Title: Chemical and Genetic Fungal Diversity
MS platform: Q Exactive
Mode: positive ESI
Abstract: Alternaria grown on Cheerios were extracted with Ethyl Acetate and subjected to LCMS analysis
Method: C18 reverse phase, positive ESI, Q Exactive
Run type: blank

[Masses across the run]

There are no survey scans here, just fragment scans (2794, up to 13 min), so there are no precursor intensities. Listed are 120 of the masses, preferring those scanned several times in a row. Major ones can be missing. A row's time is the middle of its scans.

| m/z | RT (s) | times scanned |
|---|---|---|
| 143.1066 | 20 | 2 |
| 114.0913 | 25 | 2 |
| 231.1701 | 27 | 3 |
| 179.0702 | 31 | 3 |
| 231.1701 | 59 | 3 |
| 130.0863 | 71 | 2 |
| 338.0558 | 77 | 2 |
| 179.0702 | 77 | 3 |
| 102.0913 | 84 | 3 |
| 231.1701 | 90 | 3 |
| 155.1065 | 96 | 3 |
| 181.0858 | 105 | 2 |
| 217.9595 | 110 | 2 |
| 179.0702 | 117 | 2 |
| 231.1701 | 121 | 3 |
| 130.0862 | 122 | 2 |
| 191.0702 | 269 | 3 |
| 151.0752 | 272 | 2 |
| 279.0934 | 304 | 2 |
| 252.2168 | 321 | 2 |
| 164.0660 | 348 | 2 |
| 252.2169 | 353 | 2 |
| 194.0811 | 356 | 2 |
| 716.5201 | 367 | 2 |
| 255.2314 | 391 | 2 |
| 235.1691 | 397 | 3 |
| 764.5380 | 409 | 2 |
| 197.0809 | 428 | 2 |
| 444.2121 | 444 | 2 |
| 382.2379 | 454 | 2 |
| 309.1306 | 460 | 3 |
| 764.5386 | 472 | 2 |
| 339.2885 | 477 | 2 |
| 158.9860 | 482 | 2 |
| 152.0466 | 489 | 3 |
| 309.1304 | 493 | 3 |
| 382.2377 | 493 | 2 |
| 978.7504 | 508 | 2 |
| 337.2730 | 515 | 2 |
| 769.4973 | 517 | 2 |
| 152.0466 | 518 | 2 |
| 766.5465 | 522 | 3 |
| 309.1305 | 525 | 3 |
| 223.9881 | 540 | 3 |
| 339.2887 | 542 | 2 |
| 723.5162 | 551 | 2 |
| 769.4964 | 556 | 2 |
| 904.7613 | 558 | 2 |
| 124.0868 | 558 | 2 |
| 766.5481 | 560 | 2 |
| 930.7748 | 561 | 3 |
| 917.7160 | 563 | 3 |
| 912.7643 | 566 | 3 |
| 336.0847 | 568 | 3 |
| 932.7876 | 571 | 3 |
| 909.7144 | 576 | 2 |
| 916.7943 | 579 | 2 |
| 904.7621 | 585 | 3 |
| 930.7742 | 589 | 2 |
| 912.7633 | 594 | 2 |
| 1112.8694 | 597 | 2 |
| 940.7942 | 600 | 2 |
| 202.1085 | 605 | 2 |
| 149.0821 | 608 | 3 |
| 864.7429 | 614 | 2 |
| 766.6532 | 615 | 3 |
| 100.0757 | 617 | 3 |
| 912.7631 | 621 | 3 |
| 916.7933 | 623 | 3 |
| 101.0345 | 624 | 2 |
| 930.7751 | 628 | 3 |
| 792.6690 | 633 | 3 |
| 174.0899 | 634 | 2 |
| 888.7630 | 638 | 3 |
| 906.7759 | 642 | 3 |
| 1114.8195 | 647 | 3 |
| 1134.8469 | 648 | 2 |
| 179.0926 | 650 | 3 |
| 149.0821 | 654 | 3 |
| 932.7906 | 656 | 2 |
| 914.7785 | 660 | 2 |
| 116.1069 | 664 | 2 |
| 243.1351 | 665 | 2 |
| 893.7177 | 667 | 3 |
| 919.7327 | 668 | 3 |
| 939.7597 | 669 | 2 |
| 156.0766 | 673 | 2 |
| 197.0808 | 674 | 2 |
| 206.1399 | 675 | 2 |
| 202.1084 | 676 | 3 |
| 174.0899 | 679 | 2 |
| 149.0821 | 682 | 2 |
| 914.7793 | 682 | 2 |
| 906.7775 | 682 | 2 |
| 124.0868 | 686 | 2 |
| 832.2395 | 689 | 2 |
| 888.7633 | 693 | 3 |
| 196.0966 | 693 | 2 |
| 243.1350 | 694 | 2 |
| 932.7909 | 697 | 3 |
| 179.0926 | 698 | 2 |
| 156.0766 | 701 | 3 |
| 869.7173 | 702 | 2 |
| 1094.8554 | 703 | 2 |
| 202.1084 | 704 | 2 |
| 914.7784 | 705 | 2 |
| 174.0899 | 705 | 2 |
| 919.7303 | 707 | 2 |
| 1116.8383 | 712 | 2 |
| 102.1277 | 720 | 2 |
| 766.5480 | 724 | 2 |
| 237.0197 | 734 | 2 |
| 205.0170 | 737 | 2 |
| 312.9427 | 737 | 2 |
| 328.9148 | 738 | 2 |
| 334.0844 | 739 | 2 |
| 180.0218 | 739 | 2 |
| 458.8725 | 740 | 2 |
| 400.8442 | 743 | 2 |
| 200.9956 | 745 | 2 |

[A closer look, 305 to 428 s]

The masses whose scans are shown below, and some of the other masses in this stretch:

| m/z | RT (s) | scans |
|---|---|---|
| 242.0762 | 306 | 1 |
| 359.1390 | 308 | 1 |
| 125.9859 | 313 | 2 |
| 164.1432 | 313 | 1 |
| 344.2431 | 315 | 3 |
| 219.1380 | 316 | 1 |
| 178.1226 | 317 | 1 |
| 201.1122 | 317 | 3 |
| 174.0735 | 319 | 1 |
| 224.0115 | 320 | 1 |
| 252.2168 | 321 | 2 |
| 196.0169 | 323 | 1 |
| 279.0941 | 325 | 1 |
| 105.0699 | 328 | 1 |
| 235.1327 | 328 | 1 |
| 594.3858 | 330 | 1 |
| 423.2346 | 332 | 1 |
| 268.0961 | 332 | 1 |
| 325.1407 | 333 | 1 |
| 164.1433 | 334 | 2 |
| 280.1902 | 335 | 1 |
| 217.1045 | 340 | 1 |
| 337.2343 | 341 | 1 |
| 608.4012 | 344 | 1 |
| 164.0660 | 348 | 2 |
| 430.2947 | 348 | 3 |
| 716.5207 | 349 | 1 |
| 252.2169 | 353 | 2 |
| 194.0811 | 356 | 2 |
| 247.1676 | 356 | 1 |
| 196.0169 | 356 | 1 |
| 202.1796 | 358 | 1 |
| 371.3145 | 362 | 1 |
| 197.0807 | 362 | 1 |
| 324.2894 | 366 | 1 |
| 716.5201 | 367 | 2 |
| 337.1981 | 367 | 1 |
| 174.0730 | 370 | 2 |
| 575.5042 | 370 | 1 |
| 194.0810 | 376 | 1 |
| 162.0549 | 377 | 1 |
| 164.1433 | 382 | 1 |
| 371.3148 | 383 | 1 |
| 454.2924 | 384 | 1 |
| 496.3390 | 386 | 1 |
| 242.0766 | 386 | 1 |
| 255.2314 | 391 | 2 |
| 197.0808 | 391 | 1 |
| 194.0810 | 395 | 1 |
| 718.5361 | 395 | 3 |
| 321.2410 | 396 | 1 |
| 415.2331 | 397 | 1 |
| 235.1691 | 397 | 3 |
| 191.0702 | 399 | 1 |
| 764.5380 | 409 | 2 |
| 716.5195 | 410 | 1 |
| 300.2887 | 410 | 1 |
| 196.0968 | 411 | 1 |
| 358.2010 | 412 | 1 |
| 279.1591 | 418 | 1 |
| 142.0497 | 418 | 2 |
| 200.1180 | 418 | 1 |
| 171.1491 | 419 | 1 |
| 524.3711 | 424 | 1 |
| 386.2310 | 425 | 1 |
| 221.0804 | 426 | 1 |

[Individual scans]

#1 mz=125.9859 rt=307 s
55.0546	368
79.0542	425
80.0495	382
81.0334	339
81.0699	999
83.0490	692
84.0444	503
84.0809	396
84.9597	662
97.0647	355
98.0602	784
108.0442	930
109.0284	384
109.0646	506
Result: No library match. Formula: undetermined.

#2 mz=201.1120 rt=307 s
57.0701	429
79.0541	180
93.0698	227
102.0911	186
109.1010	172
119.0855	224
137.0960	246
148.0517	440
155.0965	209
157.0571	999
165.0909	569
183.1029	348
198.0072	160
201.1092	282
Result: Likely formula C10H16O4 ([M+H]+, ion C10H17O4+).

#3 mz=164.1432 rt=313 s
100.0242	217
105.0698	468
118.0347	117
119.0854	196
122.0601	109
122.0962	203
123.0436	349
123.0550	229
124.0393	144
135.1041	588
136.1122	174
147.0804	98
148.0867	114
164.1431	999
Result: Likely formula C11H17N ([M+H]+, ion C11H18N+).
Assigned peaks: 105.0698 = C8H9+ (loss of C3H9N); 119.0854 = C9H11+ (loss of C2H7N); 122.0962 = C8H12N+ (loss of C3H6); 135.1041 = C9H13N+•; 136.1122 = C9H14N+ (loss of C2H4); 164.1431 = C11H18N+ (precursor)

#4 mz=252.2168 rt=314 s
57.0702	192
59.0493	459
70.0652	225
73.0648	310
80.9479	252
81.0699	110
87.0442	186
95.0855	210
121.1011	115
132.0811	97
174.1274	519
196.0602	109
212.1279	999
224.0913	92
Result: Best ion formula, uncertain: C12H30NO4+.

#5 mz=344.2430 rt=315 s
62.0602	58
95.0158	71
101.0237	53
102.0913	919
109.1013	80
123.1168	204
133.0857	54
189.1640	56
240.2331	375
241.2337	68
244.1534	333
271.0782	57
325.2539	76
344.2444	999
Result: Best ion formula, uncertain: C18H34NO5+.
Assigned peaks: 62.0602 = C2H8NO+; 101.0237 = C4H5O3+; 102.0913 = C5H12NO+; 109.1013 = C8H13+; 123.1168 = C9H15+; 189.1640 = C14H21+; 244.1534 = C12H22NO4+ (loss of C6H12O); 344.2444 = C18H34NO5+ (precursor)

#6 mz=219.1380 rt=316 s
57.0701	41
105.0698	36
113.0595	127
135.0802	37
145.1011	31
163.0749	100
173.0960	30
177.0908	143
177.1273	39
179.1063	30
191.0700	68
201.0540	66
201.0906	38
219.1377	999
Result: Composition C14H19O2+; not identified further.
Assigned peaks: 57.0701 = C4H9+ (loss of C10H10O2); 105.0698 = C8H9+ (loss of C6H10O2); 113.0595 = C6H9O2+ (loss of C8H10); 135.0802 = C9H11O+ (loss of C5H8O); 145.1011 = C11H13+ (loss of C3H6O2); 163.0749 = C10H11O2+ (loss of C4H8); 173.0960 = C12H13O+ (loss of C2H6O); 177.0908 = C11H13O2+ (loss of C3H6); 177.1273 = C12H17O+ (loss of C2H2O); 179.1063 = C11H15O2+ (loss of C3H4); 219.1377 = C14H19O2+ (precursor)
Ranked candidates for C14H18O2 [M+H]+: 2,2,7,7-tetramethyl-3,6-dihydrofuro[3,2-g][1]benzofuran, CC1(C)Cc2ccc3c(c2O1)OC(C)(C)C3 9%; 2,2-dimethyl-7-(2-methylprop-2-enoxy)-3H-1-benzofuran, C=C(C)COc1cccc2c1OC(C)(C)C2 5%; 3,8-dimethyl-2,3,4,7,8,9-hexahydropyrano[2,3-g]chromene, CC1COc2cc3c(cc2C1)OCC(C)C3 3%; something else 83%

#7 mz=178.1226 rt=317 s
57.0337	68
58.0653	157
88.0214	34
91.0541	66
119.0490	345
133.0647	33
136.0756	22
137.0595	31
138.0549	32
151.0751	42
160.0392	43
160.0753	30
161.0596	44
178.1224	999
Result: Composition C11H16NO+; not identified further. This scan alone may not settle the call.
Assigned peaks: 57.0337 = C3H5O+ (loss of C8H11N); 58.0653 = C3H8N+ (loss of C8H8O); 91.0541 = C7H7+ (loss of C4H9NO); 119.0490 = C8H7O+ (loss of C3H9N); 133.0647 = C9H9O+ (loss of C2H7N); 136.0756 = C8H10NO+ (loss of C3H6); 178.1224 = C11H16NO+ (precursor)
Ranked candidates for C11H16NO [M]+: (2-formylphenyl)methyl-trimethylazanium, C[N+](C)(C)Cc1ccccc1C=O 20%; trimethyl(phenacyl)azanium, C[N+](C)(C)CC(=O)c1ccccc1 3%; something else 77%

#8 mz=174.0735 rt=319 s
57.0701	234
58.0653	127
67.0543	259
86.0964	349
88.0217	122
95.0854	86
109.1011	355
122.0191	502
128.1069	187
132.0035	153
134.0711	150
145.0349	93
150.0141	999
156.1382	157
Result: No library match. Formula: undetermined. Low-mass fragments fit 58.0653 C3H8N+.

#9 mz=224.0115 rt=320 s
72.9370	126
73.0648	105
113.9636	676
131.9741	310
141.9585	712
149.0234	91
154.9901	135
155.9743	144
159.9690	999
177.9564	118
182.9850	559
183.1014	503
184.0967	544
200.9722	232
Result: Probably not a sample metabolite as such: iron adduct ion, FeC7H10N3O2+.

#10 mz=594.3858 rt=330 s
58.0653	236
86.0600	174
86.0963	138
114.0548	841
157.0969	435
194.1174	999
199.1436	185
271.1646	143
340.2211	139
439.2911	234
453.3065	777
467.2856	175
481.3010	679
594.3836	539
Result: Likely formula C30H51N5O7 ([M+H]+, ion C30H52N5O7+). Class: Peptidomimetics.
Assigned peaks: 58.0653 = C3H8N+; 86.0600 = C4H8NO+; 86.0963 = C5H12N+; 114.0548 = C5H8NO2+; 157.0969 = C7H13N2O2+; 194.1174 = C11H16NO2+; 199.1436 = C10H19N2O2+; 271.1646 = C13H23N2O4+; 439.2911 = C22H39N4O5+ (loss of C8H13NO2); 453.3065 = C23H41N4O5+ (loss of C7H11NO2); 467.2856 = C23H39N4O6+ (loss of C7H13NO); 481.3010 = C24H41N4O6+ (loss of C6H11NO); 594.3836 = C30H52N5O7+ (precursor)

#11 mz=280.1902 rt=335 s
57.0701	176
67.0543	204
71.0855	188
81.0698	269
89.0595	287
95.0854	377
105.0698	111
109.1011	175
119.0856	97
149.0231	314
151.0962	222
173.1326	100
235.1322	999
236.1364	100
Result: Composition C16H26NO3+; not identified further.
Assigned peaks: 57.0701 = C4H9+; 67.0543 = C5H7+; 71.0855 = C5H11+; 81.0698 = C6H9+ (loss of C10H17NO3); 95.0854 = C7H11+ (loss of C9H15NO3); 105.0698 = C8H9+ (loss of C8H17NO3); 109.1011 = C8H13+ (loss of C8H13NO3); 119.0856 = C9H11+ (loss of C7H15NO3); 149.0231 = C8H5O3+; 173.1326 = C13H17+ (loss of C3H9NO3); 235.1322 = C14H19O3+ (loss of C2H7N)

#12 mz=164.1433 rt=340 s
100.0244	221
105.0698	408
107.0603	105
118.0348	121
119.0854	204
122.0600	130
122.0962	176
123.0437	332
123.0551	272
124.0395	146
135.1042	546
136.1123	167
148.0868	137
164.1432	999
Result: Likely formula C11H17N ([M+H]+, ion C11H18N+).

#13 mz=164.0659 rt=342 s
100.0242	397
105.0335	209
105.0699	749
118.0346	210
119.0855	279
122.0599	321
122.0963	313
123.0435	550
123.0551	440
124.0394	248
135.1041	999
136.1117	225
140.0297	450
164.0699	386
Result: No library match. Formula: undetermined. Low-mass fragments fit 119.0855 C9H11+, 105.0699 C8H9+.

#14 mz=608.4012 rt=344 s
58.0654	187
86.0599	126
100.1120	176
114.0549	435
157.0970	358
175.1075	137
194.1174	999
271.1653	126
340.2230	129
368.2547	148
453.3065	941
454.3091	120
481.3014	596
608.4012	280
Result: Likely formula C31H53N5O7 ([M+H]+, ion C31H54N5O7+). Class: Peptidomimetics.
Assigned peaks: 58.0654 = C3H8N+; 86.0599 = C4H8NO+; 100.1120 = C6H14N+; 114.0549 = C5H8NO2+; 157.0970 = C7H13N2O2+; 175.1075 = C7H15N2O3+; 194.1174 = C11H16NO2+; 271.1653 = C13H23N2O4+; 340.2230 = C17H30N3O4+; 368.2547 = C19H34N3O4+; 453.3065 = C23H41N4O5+ (loss of C8H13NO2); 481.3014 = C24H41N4O6+ (loss of C7H13NO); 608.4012 = C31H54N5O7+ (precursor)
Ranked candidates for C31H53N5O7 [M+H]+: CCC(C)C1NC(=O)C2CCCN2C(=O)C(C(C)CC)OC(=O)CCNC(=O)C(C)N(C)C(=O)C(C(C)CC)N(C)C1=O 7%; CCC(C)C1N=C(O)C2CCCN2C(=O)C(CC(C)C)OC(=O)CCN=C(O)C(C)N(C)C(=O)C(C(C)CC)N(C)C1=O 6%; something else 87%

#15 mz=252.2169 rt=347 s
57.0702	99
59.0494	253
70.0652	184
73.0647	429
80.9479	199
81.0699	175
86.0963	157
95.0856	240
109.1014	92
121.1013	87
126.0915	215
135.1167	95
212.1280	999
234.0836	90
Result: Best ion formula, uncertain: C12H30NO4+.
Assigned peaks: 57.0702 = C4H9+; 59.0494 = C3H7O+; 73.0647 = C4H9O+; 81.0699 = C6H9+; 95.0856 = C7H11+; 109.1014 = C8H13+; 121.1013 = C9H13+; 135.1167 = C10H15+

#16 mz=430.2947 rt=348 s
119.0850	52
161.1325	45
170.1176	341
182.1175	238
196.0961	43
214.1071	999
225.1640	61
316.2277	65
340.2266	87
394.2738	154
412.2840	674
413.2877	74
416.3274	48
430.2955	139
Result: Level 3: C26H39NO4 | [M+H]+ | CCC(C)c1c(O)c(C(=O)C2C3C(C)CC(C)CC3C=CC2C2(C)OC2C)c(O)n1C or isomer.
Assigned peaks: 119.0850 = C9H11+; 161.1325 = C12H17+; 170.1176 = C9H16NO2+; 182.1175 = C10H16NO2+; 196.0961 = C10H14NO3+; 214.1071 = C10H16NO4+; 225.1640 = C17H21+; 316.2277 = C20H30NO2+ (loss of C6H10O2); 340.2266 = C22H30NO2+ (loss of C4H10O2); 394.2738 = C26H36NO2+ (loss of 2 H2O); 412.2840 = C26H38NO3+ (loss of H2O); 430.2955 = C26H40NO4+ (precursor)

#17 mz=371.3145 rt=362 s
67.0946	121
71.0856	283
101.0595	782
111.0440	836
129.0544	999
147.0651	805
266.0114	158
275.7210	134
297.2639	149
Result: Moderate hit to Di(2-ethylhexyl) adipate, CCCCC(CC)COC(=O)CCCCC(=O)OCC(CC)CCCC; C22H42O4 as [M+H]+. The formula is firmer than the structure. (Lipids and lipid-like molecules > Fatty Acyls).
Assigned peaks: 71.0856 = C5H11+; 101.0595 = C5H9O2+; 111.0440 = C6H7O2+; 129.0544 = C6H9O3+; 147.0651 = C6H11O4+

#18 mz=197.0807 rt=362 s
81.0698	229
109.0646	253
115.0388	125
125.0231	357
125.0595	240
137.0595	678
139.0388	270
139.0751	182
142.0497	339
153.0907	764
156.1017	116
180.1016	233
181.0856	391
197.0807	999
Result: Composition C10H13O4+; not identified further.
Assigned peaks: 81.0698 = C6H9+ (loss of C4H4O4); 109.0646 = C7H9O+ (loss of C3H4O3); 115.0388 = C5H7O3+ (loss of C5H6O); 125.0231 = C6H5O3+ (loss of C4H8O); 125.0595 = C7H9O2+ (loss of C3H4O2); 137.0595 = C8H9O2+ (loss of C2H4O2); 139.0388 = C7H7O3+ (loss of C3H6O); 139.0751 = C8H11O2+ (loss of C2H2O2); 153.0907 = C9H13O2+ (loss of CO2); 197.0807 = C10H13O4+ (precursor)

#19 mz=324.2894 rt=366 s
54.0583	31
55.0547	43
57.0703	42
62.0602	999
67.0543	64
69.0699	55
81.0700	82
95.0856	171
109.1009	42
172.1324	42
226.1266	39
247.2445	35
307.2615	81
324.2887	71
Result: [M+H]+ of NAE 18:2, C20H37NO2.
Assigned peaks: 55.0547 = C4H7+; 57.0703 = C4H9+; 62.0602 = C2H8NO+; 67.0543 = C5H7+; 69.0699 = C5H9+; 81.0700 = C6H9+; 95.0856 = C7H11+; 109.1009 = C8H13+; 172.1324 = C9H18NO2+ (loss of C11H20); 324.2887 = C20H38NO2+ (precursor)

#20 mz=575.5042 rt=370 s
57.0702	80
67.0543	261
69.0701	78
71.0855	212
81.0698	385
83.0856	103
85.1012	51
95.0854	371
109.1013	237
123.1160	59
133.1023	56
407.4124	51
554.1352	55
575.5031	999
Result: Level 4: C37H67O4+.
Assigned peaks: 57.0702 = C4H9+; 67.0543 = C5H7+; 69.0701 = C5H9+; 71.0855 = C5H11+; 81.0698 = C6H9+; 83.0856 = C6H11+; 85.1012 = C6H13+; 95.0854 = C7H11+; 109.1013 = C8H13+; 123.1160 = C9H15+; 575.5031 = C37H67O4+ (precursor)

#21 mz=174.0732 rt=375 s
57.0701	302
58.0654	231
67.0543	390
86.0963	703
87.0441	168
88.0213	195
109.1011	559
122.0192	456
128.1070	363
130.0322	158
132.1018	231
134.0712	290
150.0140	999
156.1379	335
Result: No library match. Formula: undetermined. Low-mass fragments fit 58.0654 C3H8N+.

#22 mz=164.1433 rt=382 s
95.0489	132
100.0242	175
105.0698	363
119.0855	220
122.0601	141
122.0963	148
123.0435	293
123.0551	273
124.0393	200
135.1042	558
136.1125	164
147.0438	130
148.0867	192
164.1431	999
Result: Likely formula C11H17N ([M+H]+, ion C11H18N+).

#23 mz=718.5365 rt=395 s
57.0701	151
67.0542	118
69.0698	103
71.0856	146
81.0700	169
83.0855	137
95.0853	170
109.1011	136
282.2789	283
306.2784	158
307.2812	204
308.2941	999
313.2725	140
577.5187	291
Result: Likely formula C39H76NO8P ([M+H]+, ion C39H77NO8P+). Class: Glycerophospholipids.
Assigned peaks: 57.0701 = C4H9+; 67.0542 = C5H7+; 69.0698 = C5H9+; 71.0856 = C5H11+; 81.0700 = C6H9+; 83.0855 = C6H11+; 95.0853 = C7H11+; 109.1011 = C8H13+; 282.2789 = C18H36NO+; 306.2784 = C20H36NO+; 308.2941 = C20H38NO+; 313.2725 = C19H37O3+; 577.5187 = C37H69O4+ (loss of C2H8NO4P)

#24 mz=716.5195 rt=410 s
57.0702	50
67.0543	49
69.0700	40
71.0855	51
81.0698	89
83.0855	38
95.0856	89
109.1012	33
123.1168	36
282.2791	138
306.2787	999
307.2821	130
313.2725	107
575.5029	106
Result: [M+H]+ of PE 34:2, C39H74NO8P.
Assigned peaks: 57.0702 = C4H9+; 67.0543 = C5H7+; 69.0700 = C5H9+; 71.0855 = C5H11+; 81.0698 = C6H9+; 95.0856 = C7H11+; 282.2791 = C18H36NO+; 306.2787 = C20H36NO+; 313.2725 = C19H37O3+; 575.5029 = C37H67O4+ (loss of C2H8NO4P)

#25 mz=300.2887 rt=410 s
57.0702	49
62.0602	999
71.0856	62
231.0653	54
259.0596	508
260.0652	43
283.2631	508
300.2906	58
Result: Fragments are those of a N-acylethanolamine. Mass fits NAE 16:0, C18H37NO2, as [M+H]+. The spectrum gives chain length, not branching or attachment site.
Assigned peaks: 57.0702 = C4H9+; 62.0602 = C2H8NO+; 71.0856 = C5H11+; 283.2631 = C18H35O2+ (loss of NH3); 300.2906 = C18H38NO2+ (precursor)

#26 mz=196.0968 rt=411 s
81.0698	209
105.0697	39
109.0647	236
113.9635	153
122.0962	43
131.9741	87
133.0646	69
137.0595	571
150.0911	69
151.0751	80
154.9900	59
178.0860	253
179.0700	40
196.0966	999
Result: Composition C10H14NO3+; not identified further.
Assigned peaks: 81.0698 = C6H9+ (loss of C4H5NO3); 105.0697 = C8H9+ (loss of C2H5NO3); 109.0647 = C7H9O+ (loss of C3H5NO2); 122.0962 = C8H12N+ (loss of C2H2O3); 133.0646 = C9H9O+ (loss of CH5NO2); 137.0595 = C8H9O2+ (loss of C2H5NO); 150.0911 = C9H12NO+ (loss of CH2O2); 151.0751 = C9H11O2+ (loss of CH3NO); 178.0860 = C10H12NO2+ (loss of H2O); 179.0700 = C10H11O3+ (loss of NH3); 196.0966 = C10H14NO3+ (precursor)

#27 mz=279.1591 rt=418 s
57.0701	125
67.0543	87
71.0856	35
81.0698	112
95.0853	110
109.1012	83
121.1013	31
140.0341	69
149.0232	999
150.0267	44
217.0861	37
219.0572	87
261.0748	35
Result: Tentative: Dibutyl phthalate (C16H22O4, [M+H]+), C(=O)(OCCCC)c1ccccc1C(=O)OCCCC, or a close isomer. Could also be Diisobutyl phthalate (CC(C)COC(=O)c1ccccc1C(=O)OCC(C)C). Class: Benzenoids / Benzene and substituted derivatives.
Assigned peaks: 57.0701 = C4H9+; 67.0543 = C5H7+; 81.0698 = C6H9+ (loss of C10H14O4); 95.0853 = C7H11+ (loss of C9H12O4); 109.1012 = C8H13+ (loss of C8H10O4); 121.1013 = C9H13+ (loss of C7H10O4); 149.0232 = C8H5O3+ (loss of C8H18O)

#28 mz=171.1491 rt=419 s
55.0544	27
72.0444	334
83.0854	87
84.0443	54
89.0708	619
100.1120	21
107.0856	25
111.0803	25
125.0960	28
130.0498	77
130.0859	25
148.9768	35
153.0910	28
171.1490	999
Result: Likely formula C9H18N2O ([M+H]+, ion C9H19N2O+).
Assigned peaks: 55.0544 = C4H7+ (loss of C5H12N2O); 72.0444 = C3H6NO+ (loss of C6H13N); 83.0854 = C6H11+ (loss of C3H8N2O); 84.0443 = C4H6NO+ (loss of C5H13N); 89.0708 = C3H9N2O+ (loss of C6H10); 107.0856 = C8H11+; 125.0960 = C8H13O+ (loss of CH6N2); 171.1490 = C9H19N2O+ (precursor)
Ranked candidates for C9H18N2O [M+H]+: 3-Cyclohexyl-1,1-dimethylurea, CN(C)C(=O)NC1CCCCC1 14%; something else 86%

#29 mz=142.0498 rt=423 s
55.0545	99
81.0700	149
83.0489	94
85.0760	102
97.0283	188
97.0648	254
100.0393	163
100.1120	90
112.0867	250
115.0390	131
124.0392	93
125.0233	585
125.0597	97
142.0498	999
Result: Composition C6H8NO3+; not identified further.
Assigned peaks: 55.0545 = C4H7+ (loss of C2HNO3); 83.0489 = C5H7O+ (loss of CHNO2); 97.0283 = C5H5O2+ (loss of CH3NO); 100.0393 = C4H6NO2+ (loss of C2H2O); 115.0390 = C5H7O3+ (loss of HCN); 124.0392 = C6H6NO2+ (loss of H2O); 125.0233 = C6H5O3+ (loss of NH3); 142.0498 = C6H8NO3+ (precursor)

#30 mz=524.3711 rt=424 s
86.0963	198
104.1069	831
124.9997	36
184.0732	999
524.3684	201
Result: Level 3: LPC 18:0 | C26H54NO7P | [M+H]+. Branching and the place of the chain on the backbone are not determined.
Assigned peaks: 86.0963 = C5H12N+; 104.1069 = C5H14NO+; 184.0732 = C5H15NO4P+; 524.3684 = C26H55NO7P+ (precursor)

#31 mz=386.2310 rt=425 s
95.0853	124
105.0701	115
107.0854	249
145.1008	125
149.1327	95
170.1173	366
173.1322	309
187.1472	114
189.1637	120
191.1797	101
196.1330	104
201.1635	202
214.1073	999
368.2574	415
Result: Likely formula C23H31NO4 ([M+H]+, ion C23H32NO4+).
Assigned peaks: 95.0853 = C7H11+; 105.0701 = C8H9+; 107.0854 = C8H11+; 145.1008 = C11H13+; 149.1327 = C11H17+; 170.1173 = C9H16NO2+; 173.1322 = C13H17+; 187.1472 = C14H19+ (loss of C9H13NO4); 189.1637 = C14H21+ (loss of C9H11NO4); 191.1797 = C14H23+ (loss of C9H9NO4); 196.1330 = C11H18NO2+ (loss of C12H14O2); 201.1635 = C15H21+ (loss of C8H11NO4); 214.1073 = C10H16NO4+ (loss of C13H16)

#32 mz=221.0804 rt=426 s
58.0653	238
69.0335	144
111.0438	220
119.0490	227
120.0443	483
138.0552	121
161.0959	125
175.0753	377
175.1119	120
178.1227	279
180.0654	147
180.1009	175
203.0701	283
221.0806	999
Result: Composition C12H13O4+; not identified further.
Assigned peaks: 69.0335 = C4H5O+ (loss of C8H8O3); 111.0438 = C6H7O2+ (loss of C6H6O2); 119.0490 = C8H7O+ (loss of C4H6O3); 175.0753 = C11H11O2+ (loss of CH2O2); 203.0701 = C12H11O3+ (loss of H2O); 221.0806 = C12H13O4+ (precursor)

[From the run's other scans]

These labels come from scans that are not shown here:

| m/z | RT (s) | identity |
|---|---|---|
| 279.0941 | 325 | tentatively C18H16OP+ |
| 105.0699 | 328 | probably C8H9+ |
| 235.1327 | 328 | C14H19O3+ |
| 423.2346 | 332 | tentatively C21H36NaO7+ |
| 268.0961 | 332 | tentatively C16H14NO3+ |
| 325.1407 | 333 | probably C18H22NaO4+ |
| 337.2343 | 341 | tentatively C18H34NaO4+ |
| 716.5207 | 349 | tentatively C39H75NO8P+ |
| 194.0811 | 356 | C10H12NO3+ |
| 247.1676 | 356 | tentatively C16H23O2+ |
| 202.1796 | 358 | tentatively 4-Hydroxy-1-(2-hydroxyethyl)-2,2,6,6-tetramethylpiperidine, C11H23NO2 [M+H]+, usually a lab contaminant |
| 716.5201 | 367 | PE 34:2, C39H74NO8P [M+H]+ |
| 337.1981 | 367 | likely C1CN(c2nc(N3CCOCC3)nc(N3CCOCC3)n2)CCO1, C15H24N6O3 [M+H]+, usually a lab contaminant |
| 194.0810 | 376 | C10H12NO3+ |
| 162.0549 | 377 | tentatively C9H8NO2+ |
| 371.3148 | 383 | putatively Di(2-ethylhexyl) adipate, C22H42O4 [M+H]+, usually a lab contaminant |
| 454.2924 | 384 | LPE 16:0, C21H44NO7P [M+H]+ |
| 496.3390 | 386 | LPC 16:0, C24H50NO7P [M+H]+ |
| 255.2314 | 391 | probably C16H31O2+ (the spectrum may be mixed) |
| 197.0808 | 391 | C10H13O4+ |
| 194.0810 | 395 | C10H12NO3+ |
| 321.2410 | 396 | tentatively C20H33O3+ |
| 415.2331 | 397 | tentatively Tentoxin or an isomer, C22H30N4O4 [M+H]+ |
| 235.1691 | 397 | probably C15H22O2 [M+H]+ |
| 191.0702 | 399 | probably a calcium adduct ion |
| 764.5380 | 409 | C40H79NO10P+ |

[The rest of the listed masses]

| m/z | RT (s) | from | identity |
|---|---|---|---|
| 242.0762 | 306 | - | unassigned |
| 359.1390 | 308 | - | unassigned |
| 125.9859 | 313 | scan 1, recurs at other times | unassigned (perhaps background, or a peak's tail) |
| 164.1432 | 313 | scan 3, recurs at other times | probably C11H17N [M+H]+ (perhaps background, or a peak's tail) |
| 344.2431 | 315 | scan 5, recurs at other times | tentatively C18H34NO5+ (perhaps background, or a peak's tail) |
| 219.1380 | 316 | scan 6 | C14H19O2+ |
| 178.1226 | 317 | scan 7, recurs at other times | probably C11H16NO+ (perhaps background, or a peak's tail) |
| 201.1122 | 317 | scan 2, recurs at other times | probably C10H16O4 [M+H]+ (perhaps background, or a peak's tail) |
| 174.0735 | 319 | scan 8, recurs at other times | unassigned (perhaps background, or a peak's tail) |
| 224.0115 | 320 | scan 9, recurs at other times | probably an iron adduct ion (perhaps background, or a peak's tail) |
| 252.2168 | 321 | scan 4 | tentatively C12H30NO4+ |
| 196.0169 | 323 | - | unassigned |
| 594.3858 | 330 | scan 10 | probably C30H51N5O7 [M+H]+ |
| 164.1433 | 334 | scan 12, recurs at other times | probably C11H17N [M+H]+ (perhaps background, or a peak's tail) |
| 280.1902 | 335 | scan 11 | C16H26NO3+ |
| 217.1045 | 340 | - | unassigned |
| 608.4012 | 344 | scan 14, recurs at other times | probably C31H53N5O7 [M+H]+ (perhaps background, or a peak's tail) |
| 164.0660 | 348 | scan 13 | unassigned |
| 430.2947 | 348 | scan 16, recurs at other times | tentatively CCC(C)c1c(O)c(C(=O)C2C3C(C)CC(C)CC3C=CC2C2(C)OC2C)c(O)n1C or an isomer, C26H39NO4 [M+H]+ (perhaps background, or a peak's tail) |
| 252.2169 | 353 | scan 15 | tentatively C12H30NO4+ |
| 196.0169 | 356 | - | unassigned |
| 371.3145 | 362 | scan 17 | tentatively Di(2-ethylhexyl) adipate or an isomer, C22H42O4 [M+H]+, usually a lab contaminant |
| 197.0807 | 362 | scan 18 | C10H13O4+ |
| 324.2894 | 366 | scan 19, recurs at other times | NAE 18:2, C20H37NO2 [M+H]+ (perhaps background, or a peak's tail) |
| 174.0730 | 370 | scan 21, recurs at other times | unassigned (perhaps background, or a peak's tail) |
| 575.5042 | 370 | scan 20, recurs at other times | C37H67O4+ (perhaps background, or a peak's tail) |
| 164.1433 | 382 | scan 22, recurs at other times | probably C11H17N [M+H]+ (perhaps background, or a peak's tail) |
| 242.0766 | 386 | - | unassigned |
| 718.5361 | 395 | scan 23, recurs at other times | probably C39H76NO8P [M+H]+ (perhaps background, or a peak's tail) |
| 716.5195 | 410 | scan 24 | PE 34:2, C39H74NO8P [M+H]+ |
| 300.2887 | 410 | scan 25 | NAE 16:0, C18H37NO2 [M+H]+ |
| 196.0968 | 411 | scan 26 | C10H14NO3+ |
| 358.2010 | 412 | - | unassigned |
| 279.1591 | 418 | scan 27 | tentatively Dibutyl phthalate or an isomer, C16H22O4 [M+H]+, usually a lab contaminant |
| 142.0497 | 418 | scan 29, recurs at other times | C6H8NO3+ (perhaps background, or a peak's tail) |
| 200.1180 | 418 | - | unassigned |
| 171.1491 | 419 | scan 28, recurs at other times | probably C9H18N2O [M+H]+ (perhaps background, or a peak's tail) |
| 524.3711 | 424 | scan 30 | LPC 18:0, C26H54NO7P [M+H]+ |
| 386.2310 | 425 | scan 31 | probably C23H31NO4 [M+H]+ |
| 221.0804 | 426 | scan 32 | C12H13O4+ |